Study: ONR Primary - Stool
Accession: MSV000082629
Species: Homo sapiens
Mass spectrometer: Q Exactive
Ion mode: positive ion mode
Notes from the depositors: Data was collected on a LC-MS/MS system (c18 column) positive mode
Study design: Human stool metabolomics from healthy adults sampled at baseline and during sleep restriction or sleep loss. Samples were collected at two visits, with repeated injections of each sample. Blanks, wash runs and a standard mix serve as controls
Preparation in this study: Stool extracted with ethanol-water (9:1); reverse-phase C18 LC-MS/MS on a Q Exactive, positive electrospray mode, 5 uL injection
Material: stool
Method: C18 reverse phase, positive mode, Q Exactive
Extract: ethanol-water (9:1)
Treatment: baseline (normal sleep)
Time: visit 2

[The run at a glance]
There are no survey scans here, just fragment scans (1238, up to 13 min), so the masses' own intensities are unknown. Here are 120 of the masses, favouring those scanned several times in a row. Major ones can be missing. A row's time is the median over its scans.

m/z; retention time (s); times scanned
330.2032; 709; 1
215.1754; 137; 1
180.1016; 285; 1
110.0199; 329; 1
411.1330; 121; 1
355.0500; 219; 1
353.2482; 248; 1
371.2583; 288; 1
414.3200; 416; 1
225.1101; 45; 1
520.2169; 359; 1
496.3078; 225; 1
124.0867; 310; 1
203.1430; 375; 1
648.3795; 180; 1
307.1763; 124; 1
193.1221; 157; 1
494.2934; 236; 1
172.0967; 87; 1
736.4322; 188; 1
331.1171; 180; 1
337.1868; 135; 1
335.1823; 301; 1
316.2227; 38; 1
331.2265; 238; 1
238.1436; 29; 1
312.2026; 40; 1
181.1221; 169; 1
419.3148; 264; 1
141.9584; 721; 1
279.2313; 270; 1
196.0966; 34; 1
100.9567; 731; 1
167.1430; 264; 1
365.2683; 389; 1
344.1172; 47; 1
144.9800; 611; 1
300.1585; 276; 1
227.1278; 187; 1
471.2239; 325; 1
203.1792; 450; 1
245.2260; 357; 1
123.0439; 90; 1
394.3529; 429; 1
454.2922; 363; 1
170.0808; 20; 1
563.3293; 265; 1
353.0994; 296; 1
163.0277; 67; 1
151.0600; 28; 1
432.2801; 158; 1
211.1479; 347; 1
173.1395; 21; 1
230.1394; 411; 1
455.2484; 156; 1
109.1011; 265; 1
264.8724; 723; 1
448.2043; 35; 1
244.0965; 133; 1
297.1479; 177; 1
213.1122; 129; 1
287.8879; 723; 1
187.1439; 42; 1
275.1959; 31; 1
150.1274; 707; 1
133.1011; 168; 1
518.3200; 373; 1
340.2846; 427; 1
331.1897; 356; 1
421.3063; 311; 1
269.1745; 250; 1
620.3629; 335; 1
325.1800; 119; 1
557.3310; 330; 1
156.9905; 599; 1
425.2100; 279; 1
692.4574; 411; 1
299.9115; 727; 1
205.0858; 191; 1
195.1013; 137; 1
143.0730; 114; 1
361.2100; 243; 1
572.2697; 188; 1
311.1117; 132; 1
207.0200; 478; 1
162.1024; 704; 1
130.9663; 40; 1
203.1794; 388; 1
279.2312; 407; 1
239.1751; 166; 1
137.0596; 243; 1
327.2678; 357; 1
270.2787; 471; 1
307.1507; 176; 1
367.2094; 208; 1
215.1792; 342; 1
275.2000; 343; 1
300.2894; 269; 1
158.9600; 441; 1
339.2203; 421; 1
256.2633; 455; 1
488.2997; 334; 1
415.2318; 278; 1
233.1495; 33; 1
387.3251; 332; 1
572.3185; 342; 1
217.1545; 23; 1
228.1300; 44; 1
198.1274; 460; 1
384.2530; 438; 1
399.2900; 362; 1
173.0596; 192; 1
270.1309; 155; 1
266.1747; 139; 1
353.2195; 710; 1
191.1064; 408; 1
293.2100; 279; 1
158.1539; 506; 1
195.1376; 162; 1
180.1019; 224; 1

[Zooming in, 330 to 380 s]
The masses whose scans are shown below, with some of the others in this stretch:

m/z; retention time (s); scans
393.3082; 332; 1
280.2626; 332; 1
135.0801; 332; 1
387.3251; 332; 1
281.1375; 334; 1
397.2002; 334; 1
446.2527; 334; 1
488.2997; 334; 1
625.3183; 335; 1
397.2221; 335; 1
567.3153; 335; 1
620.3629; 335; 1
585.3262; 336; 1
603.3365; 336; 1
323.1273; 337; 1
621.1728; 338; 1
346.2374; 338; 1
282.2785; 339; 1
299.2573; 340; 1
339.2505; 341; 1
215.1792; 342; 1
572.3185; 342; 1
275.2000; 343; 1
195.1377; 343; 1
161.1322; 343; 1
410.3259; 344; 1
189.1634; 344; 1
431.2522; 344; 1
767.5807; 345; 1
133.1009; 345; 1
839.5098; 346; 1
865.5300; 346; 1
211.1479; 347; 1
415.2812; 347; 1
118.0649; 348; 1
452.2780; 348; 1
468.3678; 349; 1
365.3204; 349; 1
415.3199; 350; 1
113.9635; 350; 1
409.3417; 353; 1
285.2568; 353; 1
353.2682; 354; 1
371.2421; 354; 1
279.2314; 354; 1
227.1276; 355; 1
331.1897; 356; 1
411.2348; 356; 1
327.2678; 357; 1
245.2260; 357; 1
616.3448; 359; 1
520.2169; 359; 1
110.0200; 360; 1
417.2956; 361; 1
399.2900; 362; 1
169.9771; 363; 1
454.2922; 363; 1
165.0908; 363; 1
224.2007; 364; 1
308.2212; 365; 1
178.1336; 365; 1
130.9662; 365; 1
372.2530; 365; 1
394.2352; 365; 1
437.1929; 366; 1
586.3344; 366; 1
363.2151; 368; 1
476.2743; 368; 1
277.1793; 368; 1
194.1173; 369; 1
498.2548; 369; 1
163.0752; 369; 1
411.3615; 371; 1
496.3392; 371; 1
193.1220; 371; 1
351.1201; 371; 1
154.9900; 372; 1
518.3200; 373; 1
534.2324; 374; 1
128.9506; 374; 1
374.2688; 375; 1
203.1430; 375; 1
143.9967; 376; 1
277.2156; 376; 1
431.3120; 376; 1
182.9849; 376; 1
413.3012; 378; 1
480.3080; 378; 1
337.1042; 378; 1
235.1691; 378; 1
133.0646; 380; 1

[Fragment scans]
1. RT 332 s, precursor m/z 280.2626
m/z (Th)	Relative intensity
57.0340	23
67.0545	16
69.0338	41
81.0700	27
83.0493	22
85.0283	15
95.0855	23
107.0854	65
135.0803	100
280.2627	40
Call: Ion formula C18H34NO+; adduct and structure open.
Assigned peaks:
- m/z 280.2627 precursor
- m/z 135.0803 C9H11O+
- m/z 107.0854 C8H11+
- m/z 95.0855 C7H11+
- m/z 83.0493 C5H7O+
- m/z 81.0700 C6H9+
- m/z 69.0338 C4H5O+
- m/z 67.0545 C5H7+
- m/z 57.0340 C3H5O+

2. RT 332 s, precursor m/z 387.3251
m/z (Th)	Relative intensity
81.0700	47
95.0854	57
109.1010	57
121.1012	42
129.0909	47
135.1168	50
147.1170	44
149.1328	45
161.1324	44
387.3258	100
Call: Level 3: related to the [M+H-H2O]+ ion of 24(S)-hydroxycholesterol, CC(C)C(O)CCC(C)C1CCC2C3CC=C4CC(O)CCC4(C)C3CCC12C, with +O -CH2 (+1.9793 Da). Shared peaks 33, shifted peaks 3. That gives C26H43O2+. The link is tentative.
Assigned peaks:
- m/z 387.3258 precursor
- m/z 161.1324 C12H17+
- m/z 149.1328 C11H17+
- m/z 147.1170 C11H15+
- m/z 135.1168 C10H15+
- m/z 129.0909 C7H13O2+
- m/z 121.1012 C9H13+
- m/z 109.1010 C8H13+
- m/z 95.0854 C7H11+
- m/z 81.0700 C6H9+

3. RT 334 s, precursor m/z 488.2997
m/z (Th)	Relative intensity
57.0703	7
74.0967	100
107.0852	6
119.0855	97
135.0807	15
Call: Precursor ion composition C28H42NO6+; no structure assigned.
Assigned peaks:
- m/z 135.0807 C9H11O+
- m/z 119.0855 C9H11+
- m/z 107.0852 C8H11+
- m/z 74.0967 C4H12N+
- m/z 57.0703 C4H9+

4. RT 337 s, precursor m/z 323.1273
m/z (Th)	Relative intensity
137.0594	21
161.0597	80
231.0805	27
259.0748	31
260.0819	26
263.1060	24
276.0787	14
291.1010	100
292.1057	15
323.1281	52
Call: Ion formula C20H19O4+; adduct and structure open.
Assigned peaks:
- m/z 323.1281 precursor
- m/z 291.1010 C19H15O3+ (loss of CH4O)
- m/z 276.0787 C18H12O3+•
- m/z 263.1060 C18H15O2+ (loss of C2H4O2)
- m/z 259.0748 C18H11O2+
- m/z 231.0805 C17H11O+ (loss of C3H8O3)
- m/z 161.0597 C10H9O2+
- m/z 137.0594 C8H9O2+

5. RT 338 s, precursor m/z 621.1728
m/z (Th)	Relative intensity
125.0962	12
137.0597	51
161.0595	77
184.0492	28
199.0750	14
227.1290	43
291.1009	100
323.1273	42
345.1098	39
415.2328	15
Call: By mass alone: 137.0597 C8H9O2+, 125.0962 C8H13O+. No confident formula. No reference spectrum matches.

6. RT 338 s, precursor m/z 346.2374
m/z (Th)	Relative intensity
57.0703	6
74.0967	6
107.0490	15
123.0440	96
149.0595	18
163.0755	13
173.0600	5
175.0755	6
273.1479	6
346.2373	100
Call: Ion formula C21H32NO3+; adduct and structure open.
Assigned peaks:
- m/z 346.2373 precursor
- m/z 273.1479 C17H21O3+ (loss of C4H11N)
- m/z 175.0755 C11H11O2+
- m/z 173.0600 C11H9O2+
- m/z 163.0755 C10H11O2+
- m/z 149.0595 C9H9O2+
- m/z 123.0440 C7H7O2+
- m/z 107.0490 C7H7O+
- m/z 74.0967 C4H12N+
- m/z 57.0703 C4H9+

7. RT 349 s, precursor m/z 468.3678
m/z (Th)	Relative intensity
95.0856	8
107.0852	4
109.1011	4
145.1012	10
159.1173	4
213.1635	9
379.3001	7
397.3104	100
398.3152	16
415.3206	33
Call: C27H46O5, seen as [M+NH4]+. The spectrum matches trihydroxycholestanoic acid, CC(CCCC(C)C1CCC2C3C(O)CC4CC(O)CCC4(C)C3CC(O)C12C)C(=O)O (MSI level 2).
Assigned peaks:
- m/z 415.3206 C27H43O3+ (loss of 2 H2O + NH3)
- m/z 397.3104 C27H41O2+
- m/z 379.3001 C27H39O+
- m/z 213.1635 C16H21+
- m/z 159.1173 C12H15+
- m/z 145.1012 C11H13+
- m/z 109.1011 C8H13+
- m/z 107.0852 C8H11+
- m/z 95.0856 C7H11+

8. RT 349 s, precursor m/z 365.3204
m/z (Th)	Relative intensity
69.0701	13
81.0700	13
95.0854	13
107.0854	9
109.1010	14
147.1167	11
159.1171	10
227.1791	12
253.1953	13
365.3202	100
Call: Ion formula C27H41+; adduct and structure open. Class: Steroids and steroid derivatives.
Assigned peaks:
- m/z 365.3202 precursor
- m/z 253.1953 C19H25+
- m/z 227.1791 C17H23+
- m/z 159.1171 C12H15+
- m/z 147.1167 C11H15+
- m/z 109.1010 C8H13+
- m/z 107.0854 C8H11+
- m/z 95.0854 C7H11+
- m/z 81.0700 C6H9+
- m/z 69.0701 C5H9+

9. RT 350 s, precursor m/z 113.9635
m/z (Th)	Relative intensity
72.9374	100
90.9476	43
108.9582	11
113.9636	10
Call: Reads as iron adduct ion (FeC2H4NO+).

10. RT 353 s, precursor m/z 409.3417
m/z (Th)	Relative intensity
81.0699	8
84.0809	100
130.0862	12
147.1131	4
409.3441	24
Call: C24H45N2O3+; most likely C24H44N2O3 as [M+H]+. No structure assigned.
Assigned peaks:
- m/z 409.3441 precursor
- m/z 147.1131 C6H15N2O2+
- m/z 130.0862 C6H12NO2+
- m/z 84.0809 C5H10N+
- m/z 81.0699 C6H9+

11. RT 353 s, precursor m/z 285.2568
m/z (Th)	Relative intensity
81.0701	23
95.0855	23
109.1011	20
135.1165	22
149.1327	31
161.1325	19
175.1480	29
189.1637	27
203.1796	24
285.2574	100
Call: Ion formula C21H33+; adduct and structure open.
Assigned peaks:
- m/z 285.2574 precursor
- m/z 203.1796 C15H23+ (loss of C6H10)
- m/z 189.1637 C14H21+ (loss of C7H12)
- m/z 175.1480 C13H19+
- m/z 161.1325 C12H17+
- m/z 149.1327 C11H17+
- m/z 135.1165 C10H15+
- m/z 109.1011 C8H13+
- m/z 95.0855 C7H11+
- m/z 81.0701 C6H9+
Structure candidates, most likely first:
- pregnanediol, CC(O)C1CCC2C3CCC4CC(O)CCC4(C)C3CCC12C as [M+H-2H2O]+: 46%
- 5alpha-pregnene-3beta-ol, C=CC1CCC2C3CCC4CC(O)CCC4(C)C3CCC12C as [M+H-H2O]+: 4%
- not listed: 50%

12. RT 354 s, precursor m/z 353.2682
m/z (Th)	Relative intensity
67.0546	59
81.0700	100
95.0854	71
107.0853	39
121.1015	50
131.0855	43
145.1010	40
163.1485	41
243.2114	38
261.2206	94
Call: Tentatively the lipid MG 18:3 (C21H36O4, [M+H]+).
Assigned peaks:
- m/z 261.2206 C18H29O+ (loss of C3H8O3)
- m/z 243.2114 C18H27+
- m/z 163.1485 C12H19+
- m/z 145.1010 C11H13+
- m/z 131.0855 C10H11+
- m/z 121.1015 C9H13+
- m/z 107.0853 C8H11+
- m/z 95.0854 C7H11+
- m/z 81.0700 C6H9+
- m/z 67.0546 C5H7+

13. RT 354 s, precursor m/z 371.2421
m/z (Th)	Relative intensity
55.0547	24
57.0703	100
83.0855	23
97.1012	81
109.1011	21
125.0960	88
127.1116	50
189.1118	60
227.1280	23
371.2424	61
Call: Best ion formula, uncertain: C20H35O6+.
Assigned peaks:
- m/z 371.2424 precursor
- m/z 227.1280 C12H19O4+
- m/z 189.1118 C9H17O4+
- m/z 127.1116 C8H15O+
- m/z 125.0960 C8H13O+
- m/z 109.1011 C8H13+
- m/z 97.1012 C7H13+
- m/z 83.0855 C6H11+
- m/z 57.0703 C4H9+
- m/z 55.0547 C4H7+

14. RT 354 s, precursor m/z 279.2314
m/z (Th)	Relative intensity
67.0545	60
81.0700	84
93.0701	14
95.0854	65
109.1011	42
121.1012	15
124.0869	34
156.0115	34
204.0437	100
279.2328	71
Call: Ion formula C18H31O2+; adduct and structure open.
Assigned peaks:
- m/z 279.2328 precursor
- m/z 121.1012 C9H13+
- m/z 109.1011 C8H13+
- m/z 95.0854 C7H11+
- m/z 93.0701 C7H9+
- m/z 81.0700 C6H9+
- m/z 67.0545 C5H7+

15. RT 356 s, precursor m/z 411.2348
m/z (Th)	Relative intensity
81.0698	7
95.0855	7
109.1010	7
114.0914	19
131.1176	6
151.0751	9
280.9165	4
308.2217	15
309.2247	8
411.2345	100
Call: Ion formula C20H36NaO7+; adduct and structure open. A better scan would help confirm this.

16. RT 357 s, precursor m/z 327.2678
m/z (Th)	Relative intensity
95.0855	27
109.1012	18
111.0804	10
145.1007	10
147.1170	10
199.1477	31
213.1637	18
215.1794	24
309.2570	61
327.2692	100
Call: Ion formula C23H35O+; adduct and structure open. Class: Steroids and steroid derivatives.
Assigned peaks:
- m/z 327.2692 precursor
- m/z 309.2570 C23H33+ (loss of H2O)
- m/z 215.1794 C16H23+
- m/z 213.1637 C16H21+
- m/z 199.1477 C15H19+
- m/z 147.1170 C11H15+
- m/z 145.1007 C11H13+
- m/z 111.0804 C7H11O+
- m/z 109.1012 C8H13+
- m/z 95.0855 C7H11+

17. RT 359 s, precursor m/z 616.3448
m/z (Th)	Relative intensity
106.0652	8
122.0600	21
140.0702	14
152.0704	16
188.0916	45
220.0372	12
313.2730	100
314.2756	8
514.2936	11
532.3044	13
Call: C27H55NO12P+; most likely C27H54NO12P as [M+H]+. No structure assigned.
Assigned peaks:
- m/z 532.3044 C26H47NO8P+
- m/z 514.2936 C26H45NO7P+
- m/z 313.2730 C19H37O3+
- m/z 220.0372 C7H11NO5P+
- m/z 188.0916 C8H14NO4+
- m/z 152.0704 C8H10NO2+
- m/z 140.0702 C7H10NO2+
- m/z 122.0600 C7H8NO+
- m/z 106.0652 C7H8N+
Structure candidates for C27H54NO12P [M+H]+, most likely first:
- CCCCCCCCCCCCCCCC(=O)OCC(O)COP(=O)(O)OCCNCC1(O)OCC(O)C(O)C1O: 24%
- CCCCCCCCCCCCCCCC(=O)OC(CO)COP(=O)(O)OCCNCC1(O)OCC(O)C(O)C1O: 9%
- not listed: 67%

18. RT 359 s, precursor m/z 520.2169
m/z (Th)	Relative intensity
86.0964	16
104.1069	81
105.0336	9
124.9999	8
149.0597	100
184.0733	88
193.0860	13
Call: By mass alone: 104.1069 C5H14NO+, 86.0964 C5H12N+. Commonly read as 104.1069 (choline), though other structures fit. No confident formula. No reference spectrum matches.

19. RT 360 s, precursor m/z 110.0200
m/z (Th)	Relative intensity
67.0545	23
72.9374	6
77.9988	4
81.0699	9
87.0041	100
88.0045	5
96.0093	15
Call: No confident formula. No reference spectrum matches.

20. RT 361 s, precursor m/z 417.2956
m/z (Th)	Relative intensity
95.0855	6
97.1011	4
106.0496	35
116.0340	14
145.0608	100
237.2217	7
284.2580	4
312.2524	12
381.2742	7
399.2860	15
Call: C21H41N2O6+; most likely C21H40N2O6 as [M+H]+. No structure assigned.
Assigned peaks:
- m/z 399.2860 C21H39N2O5+ (loss of H2O)
- m/z 381.2742 C21H37N2O4+ (loss of 2 H2O)
- m/z 312.2524 C18H34NO3+
- m/z 284.2580 C17H34NO2+
- m/z 237.2217 C16H29O+
- m/z 145.0608 C5H9N2O3+
- m/z 116.0340 C4H6NO3+
- m/z 106.0496 C3H8NO3+
- m/z 97.1011 C7H13+
- m/z 95.0855 C7H11+
Structure candidates for C21H40N2O6 [M+H]+, most likely first:
- CCCCCCCCCCCCCC(O)CC(=O)NCC(=O)NC(CO)C(=O)O (in silico): 15%
- CC(C)CCCCCCCCCCC(O)CC(=O)NCC(=O)NC(CO)C(=O)O (in silico): 6%
- not listed: 79%

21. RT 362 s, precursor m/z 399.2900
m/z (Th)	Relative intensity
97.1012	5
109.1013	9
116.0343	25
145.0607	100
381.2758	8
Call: By mass alone: 145.0607 C5H9N2O3+, 116.0343 C4H6NO3+, 109.1013 C8H13+. No confident formula. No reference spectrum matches.

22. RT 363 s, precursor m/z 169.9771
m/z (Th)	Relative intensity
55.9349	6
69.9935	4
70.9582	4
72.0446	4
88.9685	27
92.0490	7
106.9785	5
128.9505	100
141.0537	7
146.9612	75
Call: Reads as inorganic or metal-containing ion.

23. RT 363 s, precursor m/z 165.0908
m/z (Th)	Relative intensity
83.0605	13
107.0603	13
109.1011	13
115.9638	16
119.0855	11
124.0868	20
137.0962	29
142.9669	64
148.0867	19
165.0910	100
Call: C10H13O2+; most likely C10H12O2 as [M+H]+. No structure assigned.

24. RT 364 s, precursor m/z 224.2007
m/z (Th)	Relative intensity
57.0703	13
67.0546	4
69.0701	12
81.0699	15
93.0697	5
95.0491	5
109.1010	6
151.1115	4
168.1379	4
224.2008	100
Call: Tentative: Pellitorine (C14H25NO, [M+H]+), CCCCCC=CC=CC(=O)NCC(C)C, or a close isomer.
Assigned peaks:
- m/z 224.2008 precursor
- m/z 168.1379 C10H18NO+ (loss of C4H8)
- m/z 151.1115 C10H15O+ (loss of C4H11N)
- m/z 109.1010 C8H13+
- m/z 95.0491 C6H7O+
- m/z 81.0699 C6H9+
- m/z 69.0701 C5H9+
- m/z 67.0546 C5H7+
- m/z 57.0703 C4H9+

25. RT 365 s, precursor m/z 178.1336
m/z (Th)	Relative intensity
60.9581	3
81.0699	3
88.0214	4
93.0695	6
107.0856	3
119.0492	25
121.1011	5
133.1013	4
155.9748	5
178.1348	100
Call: Best ion formula, uncertain: C10H16N3+. The call may need more than this one scan.

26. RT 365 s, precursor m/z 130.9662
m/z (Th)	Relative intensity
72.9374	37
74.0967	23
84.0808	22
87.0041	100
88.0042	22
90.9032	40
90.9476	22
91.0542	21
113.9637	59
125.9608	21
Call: Reads as inorganic or metal-containing ion.

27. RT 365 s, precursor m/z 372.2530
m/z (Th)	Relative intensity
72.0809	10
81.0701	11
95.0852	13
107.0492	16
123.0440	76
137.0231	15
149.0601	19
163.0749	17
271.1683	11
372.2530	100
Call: C23H34NO3+; most likely C23H33NO3 as [M+H]+. No structure assigned.
Assigned peaks:
- m/z 372.2530 precursor
- m/z 271.1683 C18H23O2+
- m/z 163.0749 C10H11O2+
- m/z 149.0601 C9H9O2+
- m/z 137.0231 C7H5O3+
- m/z 123.0440 C7H7O2+
- m/z 107.0492 C7H7O+
- m/z 95.0852 C7H11+
- m/z 81.0701 C6H9+
- m/z 72.0809 C4H10N+
Structure candidates for C23H33NO3 [M+H]+, most likely first:
- CC(C)CNC(=O)C=CC=CCCCCCCC=Cc1ccc(O)c(O)c1 (in silico): 18%
- CC(C)CNC(=O)C=CCCCCCCCC=Cc1ccc2c(c1)OCO2: 3%
- not listed: 79%

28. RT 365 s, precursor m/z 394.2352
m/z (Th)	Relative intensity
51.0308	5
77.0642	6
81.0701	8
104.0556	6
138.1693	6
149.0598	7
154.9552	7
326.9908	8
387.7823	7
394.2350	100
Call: Comes out with scan 27, and the two masses fit one molecule, C23H33NO3, as [M+H]+ there and [M+Na]+ here. The ion is then C23H33NNaO3+.

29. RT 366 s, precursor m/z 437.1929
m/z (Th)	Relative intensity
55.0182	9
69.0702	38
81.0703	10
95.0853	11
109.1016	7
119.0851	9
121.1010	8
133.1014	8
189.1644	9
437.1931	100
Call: Best ion formula, uncertain: C24H30NaO6+.
Assigned peaks:
- m/z 437.1931 precursor
- m/z 189.1644 C14H21+
- m/z 133.1014 C10H13+
- m/z 121.1010 C9H13+
- m/z 119.0851 C9H11+
- m/z 109.1016 C8H13+
- m/z 95.0853 C7H11+
- m/z 81.0703 C6H9+
- m/z 69.0702 C5H9+
- m/z 55.0182 C3H3O+

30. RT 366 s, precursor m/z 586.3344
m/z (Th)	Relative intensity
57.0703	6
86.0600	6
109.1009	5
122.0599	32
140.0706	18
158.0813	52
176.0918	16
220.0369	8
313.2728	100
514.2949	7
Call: C26H53NO11P+; most likely C26H52NO11P as [M+H]+. No structure assigned.
Assigned peaks:
- m/z 313.2728 C19H37O3+
- m/z 220.0369 C7H11NO5P+
- m/z 176.0918 C7H14NO4+
- m/z 158.0813 C7H12NO3+
- m/z 140.0706 C7H10NO2+
- m/z 122.0599 C7H8NO+
- m/z 109.1009 C8H13+
- m/z 86.0600 C4H8NO+
- m/z 57.0703 C4H9+

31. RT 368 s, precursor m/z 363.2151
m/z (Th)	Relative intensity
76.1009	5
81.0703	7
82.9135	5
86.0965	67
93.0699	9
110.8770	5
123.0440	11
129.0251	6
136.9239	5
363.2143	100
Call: By mass alone: 123.0440 C7H7O2+, 93.0699 C7H9+, 86.0965 C5H12N+, 81.0703 C6H9+. Commonly read as 86.0965 (leucine or isoleucine immonium), though other structures fit. No confident formula. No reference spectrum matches.

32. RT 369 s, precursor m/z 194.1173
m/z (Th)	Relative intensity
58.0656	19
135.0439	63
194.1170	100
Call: C11H16NO2+; most likely C11H16NO2 as [M]+. No structure assigned.
Assigned peaks:
- m/z 194.1170 precursor
- m/z 135.0439 C8H7O2+ (loss of C3H9N)
- m/z 58.0656 C3H8N+
Structure candidates for C11H16NO2 [M]+, most likely first:
- (4-carboxyphenyl)methyl-trimethylazanium, C[N+](C)(C)Cc1ccc(C(=O)O)cc1: 53%
- (3-carboxyphenyl)methyl-trimethylazanium, C[N+](C)(C)Cc1cccc(C(=O)O)c1: 6%
- not listed: 41%

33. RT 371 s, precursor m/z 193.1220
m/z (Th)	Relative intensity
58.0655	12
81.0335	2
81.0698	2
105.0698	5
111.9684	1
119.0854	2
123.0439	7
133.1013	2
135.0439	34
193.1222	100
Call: C12H17O2+; most likely C12H16O2 as [M+H]+. No structure assigned.
Assigned peaks:
- m/z 193.1222 precursor
- m/z 135.0439 C8H7O2+ (loss of C4H10)
- m/z 133.1013 C10H13+ (loss of C2H4O2)
- m/z 123.0439 C7H7O2+ (loss of C5H10)
- m/z 119.0854 C9H11+ (loss of C3H6O2)
- m/z 105.0698 C8H9+ (loss of C4H8O2)
- m/z 81.0698 C6H9+
- m/z 81.0335 C5H5O+

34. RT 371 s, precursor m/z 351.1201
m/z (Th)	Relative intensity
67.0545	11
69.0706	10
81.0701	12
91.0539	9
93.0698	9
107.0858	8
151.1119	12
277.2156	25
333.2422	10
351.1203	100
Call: By mass alone: 151.1119 C10H15O+, 107.0858 C8H11+, 93.0698 C7H9+, 91.0539 C7H7+, 81.0701 C6H9+, 67.0545 C5H7+. Commonly read as 91.0539 (benzyl or tropylium), though other structures fit. No confident formula. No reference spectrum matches.

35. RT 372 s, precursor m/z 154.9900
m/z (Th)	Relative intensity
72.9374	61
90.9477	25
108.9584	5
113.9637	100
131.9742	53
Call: Reads as inorganic or metal-containing ion.

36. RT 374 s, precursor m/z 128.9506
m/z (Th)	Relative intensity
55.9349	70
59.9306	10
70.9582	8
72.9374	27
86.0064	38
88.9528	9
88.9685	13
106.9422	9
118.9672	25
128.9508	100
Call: Reads as inorganic or metal-containing ion.

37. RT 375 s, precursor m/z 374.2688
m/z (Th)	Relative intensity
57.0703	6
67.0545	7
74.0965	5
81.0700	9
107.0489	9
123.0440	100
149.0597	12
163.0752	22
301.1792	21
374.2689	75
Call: Ion formula C23H36NO3+; adduct and structure open.
Assigned peaks:
- m/z 374.2689 precursor
- m/z 301.1792 C19H25O3+ (loss of C4H11N)
- m/z 163.0752 C10H11O2+
- m/z 149.0597 C9H9O2+
- m/z 123.0440 C7H7O2+
- m/z 107.0489 C7H7O+
- m/z 81.0700 C6H9+
- m/z 74.0965 C4H12N+
- m/z 67.0545 C5H7+
- m/z 57.0703 C4H9+

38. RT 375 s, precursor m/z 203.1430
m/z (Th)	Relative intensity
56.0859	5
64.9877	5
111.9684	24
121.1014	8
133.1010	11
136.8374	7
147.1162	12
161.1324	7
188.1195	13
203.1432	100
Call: Best ion formula, uncertain: C14H19O+.
Assigned peaks:
- m/z 203.1432 precursor
- m/z 188.1195 C13H16O+•
- m/z 161.1324 C12H17+ (loss of C2H2O)
- m/z 147.1162 C11H15+ (loss of C3H4O)
- m/z 133.1010 C10H13+ (loss of C4H6O)
- m/z 121.1014 C9H13+ (loss of C5H6O)
Structure candidates, most likely first:
- 12-methyltrideca-2,4,6,8,10-pentaenal, CC(C)C=CC=CC=CC=CC=CC=O as [M+H]+: 17%
- CC1=CC(=CC(C)C)C(=O)C(C)(O)C12CC2 as [M+H-H2O]+: 5%
- 2,2-dimethylpenta-3,4-dienoxymethylbenzene, C=C=CC(C)(C)COCc1ccccc1 as [M+H]+: 4%
- C=C=C(C)CCCOCc1ccccc1 as [M+H]+: 3%
- not listed: 71%

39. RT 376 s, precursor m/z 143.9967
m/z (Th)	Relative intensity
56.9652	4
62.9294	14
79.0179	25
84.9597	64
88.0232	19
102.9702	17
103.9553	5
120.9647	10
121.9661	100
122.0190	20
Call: Reads as inorganic or metal-containing ion. A better scan would help confirm this.

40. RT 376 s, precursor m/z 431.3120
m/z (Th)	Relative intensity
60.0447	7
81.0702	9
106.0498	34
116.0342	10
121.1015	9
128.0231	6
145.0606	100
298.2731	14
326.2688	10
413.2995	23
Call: C22H43N2O6+; most likely C22H42N2O6 as [M+H]+. No structure assigned. Class: Carboxylic acids and derivatives.
Assigned peaks:
- m/z 413.2995 C22H41N2O5+ (loss of H2O)
- m/z 326.2688 C19H36NO3+
- m/z 298.2731 C18H36NO2+
- m/z 145.0606 C5H9N2O3+
- m/z 121.1015 C9H13+
- m/z 116.0342 C4H6NO3+
- m/z 106.0498 C3H8NO3+
- m/z 81.0702 C6H9+
- m/z 60.0447 C2H6NO+

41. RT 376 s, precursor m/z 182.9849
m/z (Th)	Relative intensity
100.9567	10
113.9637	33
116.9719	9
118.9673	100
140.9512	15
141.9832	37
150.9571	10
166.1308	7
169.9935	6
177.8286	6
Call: Reads as inorganic or metal-containing ion.

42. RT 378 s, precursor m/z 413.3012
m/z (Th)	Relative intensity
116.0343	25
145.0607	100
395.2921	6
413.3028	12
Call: Appears at about the same time as scan 40, and together they fit one molecule, C22H42N2O6, as [M+H]+ there and [M+H-H2O]+ here. So this ion is probably C22H41N2O5+.
Assigned peaks:
- m/z 413.3028 precursor
- m/z 145.0607 C5H9N2O3+
- m/z 116.0343 C4H6NO3+

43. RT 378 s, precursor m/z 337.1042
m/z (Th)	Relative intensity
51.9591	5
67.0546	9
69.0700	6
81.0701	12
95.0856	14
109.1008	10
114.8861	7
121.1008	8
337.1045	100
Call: Best ion formula, uncertain: C18H18NaO5+.
Assigned peaks:
- m/z 337.1045 precursor
- m/z 121.1008 C9H13+
- m/z 109.1008 C8H13+
- m/z 95.0856 C7H11+
- m/z 81.0701 C6H9+
- m/z 69.0700 C5H9+
- m/z 67.0546 C5H7+

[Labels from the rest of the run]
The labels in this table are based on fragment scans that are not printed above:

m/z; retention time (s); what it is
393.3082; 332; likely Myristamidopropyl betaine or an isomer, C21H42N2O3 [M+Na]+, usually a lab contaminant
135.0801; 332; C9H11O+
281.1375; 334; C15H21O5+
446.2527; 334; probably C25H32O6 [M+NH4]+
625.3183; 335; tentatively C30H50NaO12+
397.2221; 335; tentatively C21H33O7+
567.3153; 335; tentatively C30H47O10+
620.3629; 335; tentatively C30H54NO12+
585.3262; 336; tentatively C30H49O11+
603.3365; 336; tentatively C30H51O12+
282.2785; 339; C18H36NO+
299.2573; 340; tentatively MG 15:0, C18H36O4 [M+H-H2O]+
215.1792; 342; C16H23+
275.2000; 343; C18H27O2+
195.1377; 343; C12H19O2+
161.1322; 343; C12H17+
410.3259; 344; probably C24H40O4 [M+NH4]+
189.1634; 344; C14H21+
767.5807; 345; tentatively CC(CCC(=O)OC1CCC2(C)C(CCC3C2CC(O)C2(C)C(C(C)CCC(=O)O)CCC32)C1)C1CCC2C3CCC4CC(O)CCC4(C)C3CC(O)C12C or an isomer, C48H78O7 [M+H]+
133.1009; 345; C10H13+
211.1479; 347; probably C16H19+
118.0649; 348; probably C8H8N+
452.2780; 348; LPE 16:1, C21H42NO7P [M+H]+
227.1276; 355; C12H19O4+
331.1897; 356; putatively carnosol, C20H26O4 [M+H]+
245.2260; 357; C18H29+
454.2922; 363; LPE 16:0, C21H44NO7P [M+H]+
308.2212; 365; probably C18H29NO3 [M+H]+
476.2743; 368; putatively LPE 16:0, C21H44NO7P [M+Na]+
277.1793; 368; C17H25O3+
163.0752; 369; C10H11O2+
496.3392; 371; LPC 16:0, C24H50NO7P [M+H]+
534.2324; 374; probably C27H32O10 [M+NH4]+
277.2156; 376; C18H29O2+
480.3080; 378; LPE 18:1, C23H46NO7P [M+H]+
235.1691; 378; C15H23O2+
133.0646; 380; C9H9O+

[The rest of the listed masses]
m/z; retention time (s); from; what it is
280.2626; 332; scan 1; C18H34NO+
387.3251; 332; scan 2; C26H43O2+
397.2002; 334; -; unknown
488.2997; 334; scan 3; C28H42NO6+
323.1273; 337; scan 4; C20H19O4+
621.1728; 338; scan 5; unknown
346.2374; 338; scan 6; C21H32NO3+
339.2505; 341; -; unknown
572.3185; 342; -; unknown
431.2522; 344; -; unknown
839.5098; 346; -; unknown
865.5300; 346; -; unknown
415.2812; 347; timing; probably [M+Na]+ of the molecule that gives 410.3259 (C24H40O4)
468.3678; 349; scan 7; putatively trihydroxycholestanoic acid, C27H46O5 [M+NH4]+
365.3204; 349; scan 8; C27H41+
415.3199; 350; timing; probably [M+H-2H2O]+ of the molecule that gives 468.3678 (putatively trihydroxycholestanoic acid)
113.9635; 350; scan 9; probably an iron adduct ion
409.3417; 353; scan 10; probably C24H44N2O3 [M+H]+
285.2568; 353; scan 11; C21H33+
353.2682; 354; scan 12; tentatively MG 18:3, C21H36O4 [M+H]+
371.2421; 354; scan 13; tentatively C20H35O6+
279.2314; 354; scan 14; C18H31O2+
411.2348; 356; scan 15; probably C20H36NaO7+
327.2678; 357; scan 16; C23H35O+
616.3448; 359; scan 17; probably C27H54NO12P [M+H]+
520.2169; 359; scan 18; unknown
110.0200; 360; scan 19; unknown
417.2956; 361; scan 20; probably C21H40N2O6 [M+H]+
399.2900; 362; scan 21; unknown
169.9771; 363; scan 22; probably an inorganic or metal-containing ion
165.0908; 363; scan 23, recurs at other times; probably C10H12O2 [M+H]+ (perhaps background, or a peak's tail)
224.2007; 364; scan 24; tentatively Pellitorine or an isomer, C14H25NO [M+H]+
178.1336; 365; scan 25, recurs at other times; tentatively C10H16N3+ (perhaps background, or a peak's tail)
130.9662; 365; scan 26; probably an inorganic or metal-containing ion
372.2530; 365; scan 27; probably C23H33NO3 [M+H]+
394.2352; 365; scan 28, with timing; probably [M+Na]+ of the molecule that gives 372.2530 (C23H33NO3)
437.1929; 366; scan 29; tentatively C24H30NaO6+
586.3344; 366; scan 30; probably C26H52NO11P [M+H]+
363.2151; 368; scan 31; unknown
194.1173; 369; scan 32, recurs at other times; probably C11H16NO2 [M]+ (perhaps background, or a peak's tail)
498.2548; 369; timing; probably [M+2Na-H]+ of the molecule that gives 476.2743 (putatively LPE 16:0)
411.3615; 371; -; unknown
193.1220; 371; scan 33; probably C12H16O2 [M+H]+
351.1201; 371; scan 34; unknown
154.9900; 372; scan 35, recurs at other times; probably an inorganic or metal-containing ion (perhaps background, or a peak's tail)
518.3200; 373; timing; probably [M+Na]+ of the molecule that gives 496.3392 (LPC 16:0)
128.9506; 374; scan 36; probably an inorganic or metal-containing ion
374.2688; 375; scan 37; C23H36NO3+
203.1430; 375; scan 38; tentatively C14H19O+
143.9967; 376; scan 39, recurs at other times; probably an inorganic or metal-containing ion (perhaps background, or a peak's tail)
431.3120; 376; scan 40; probably C22H42N2O6 [M+H]+
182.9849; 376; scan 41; probably an inorganic or metal-containing ion
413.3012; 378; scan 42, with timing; probably [M+H-H2O]+ of the molecule that gives 431.3120 (C22H42N2O6)
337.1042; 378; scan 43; tentatively C18H18NaO5+

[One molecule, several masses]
- At 344 s, 2 masses probably come from one molecule, C24H40O4: 410.3259 [M+NH4]+ and 415.2812 [M+Na]+.
- At 349 s, 2 masses probably come from one molecule, putatively trihydroxycholestanoic acid (C27H46O5): 468.3678 [M+NH4]+ and 415.3199 [M+H-2H2O]+.
- At 365 s, 2 masses probably come from one molecule, C23H33NO3: 372.2530 [M+H]+ and 394.2352 [M+Na]+.
- At 368 s, 2 masses probably come from one molecule, putatively LPE 16:0 (C21H44NO7P): 476.2743 [M+Na]+ and 498.2548 [M+2Na-H]+.
- At 371 s, 2 masses probably come from one molecule, LPC 16:0 (C24H50NO7P): 496.3392 [M+H]+ and 518.3200 [M+Na]+.
- At 376 s, 2 masses probably come from one molecule, C22H42N2O6: 431.3120 [M+H]+ and 413.3012 [M+H-H2O]+.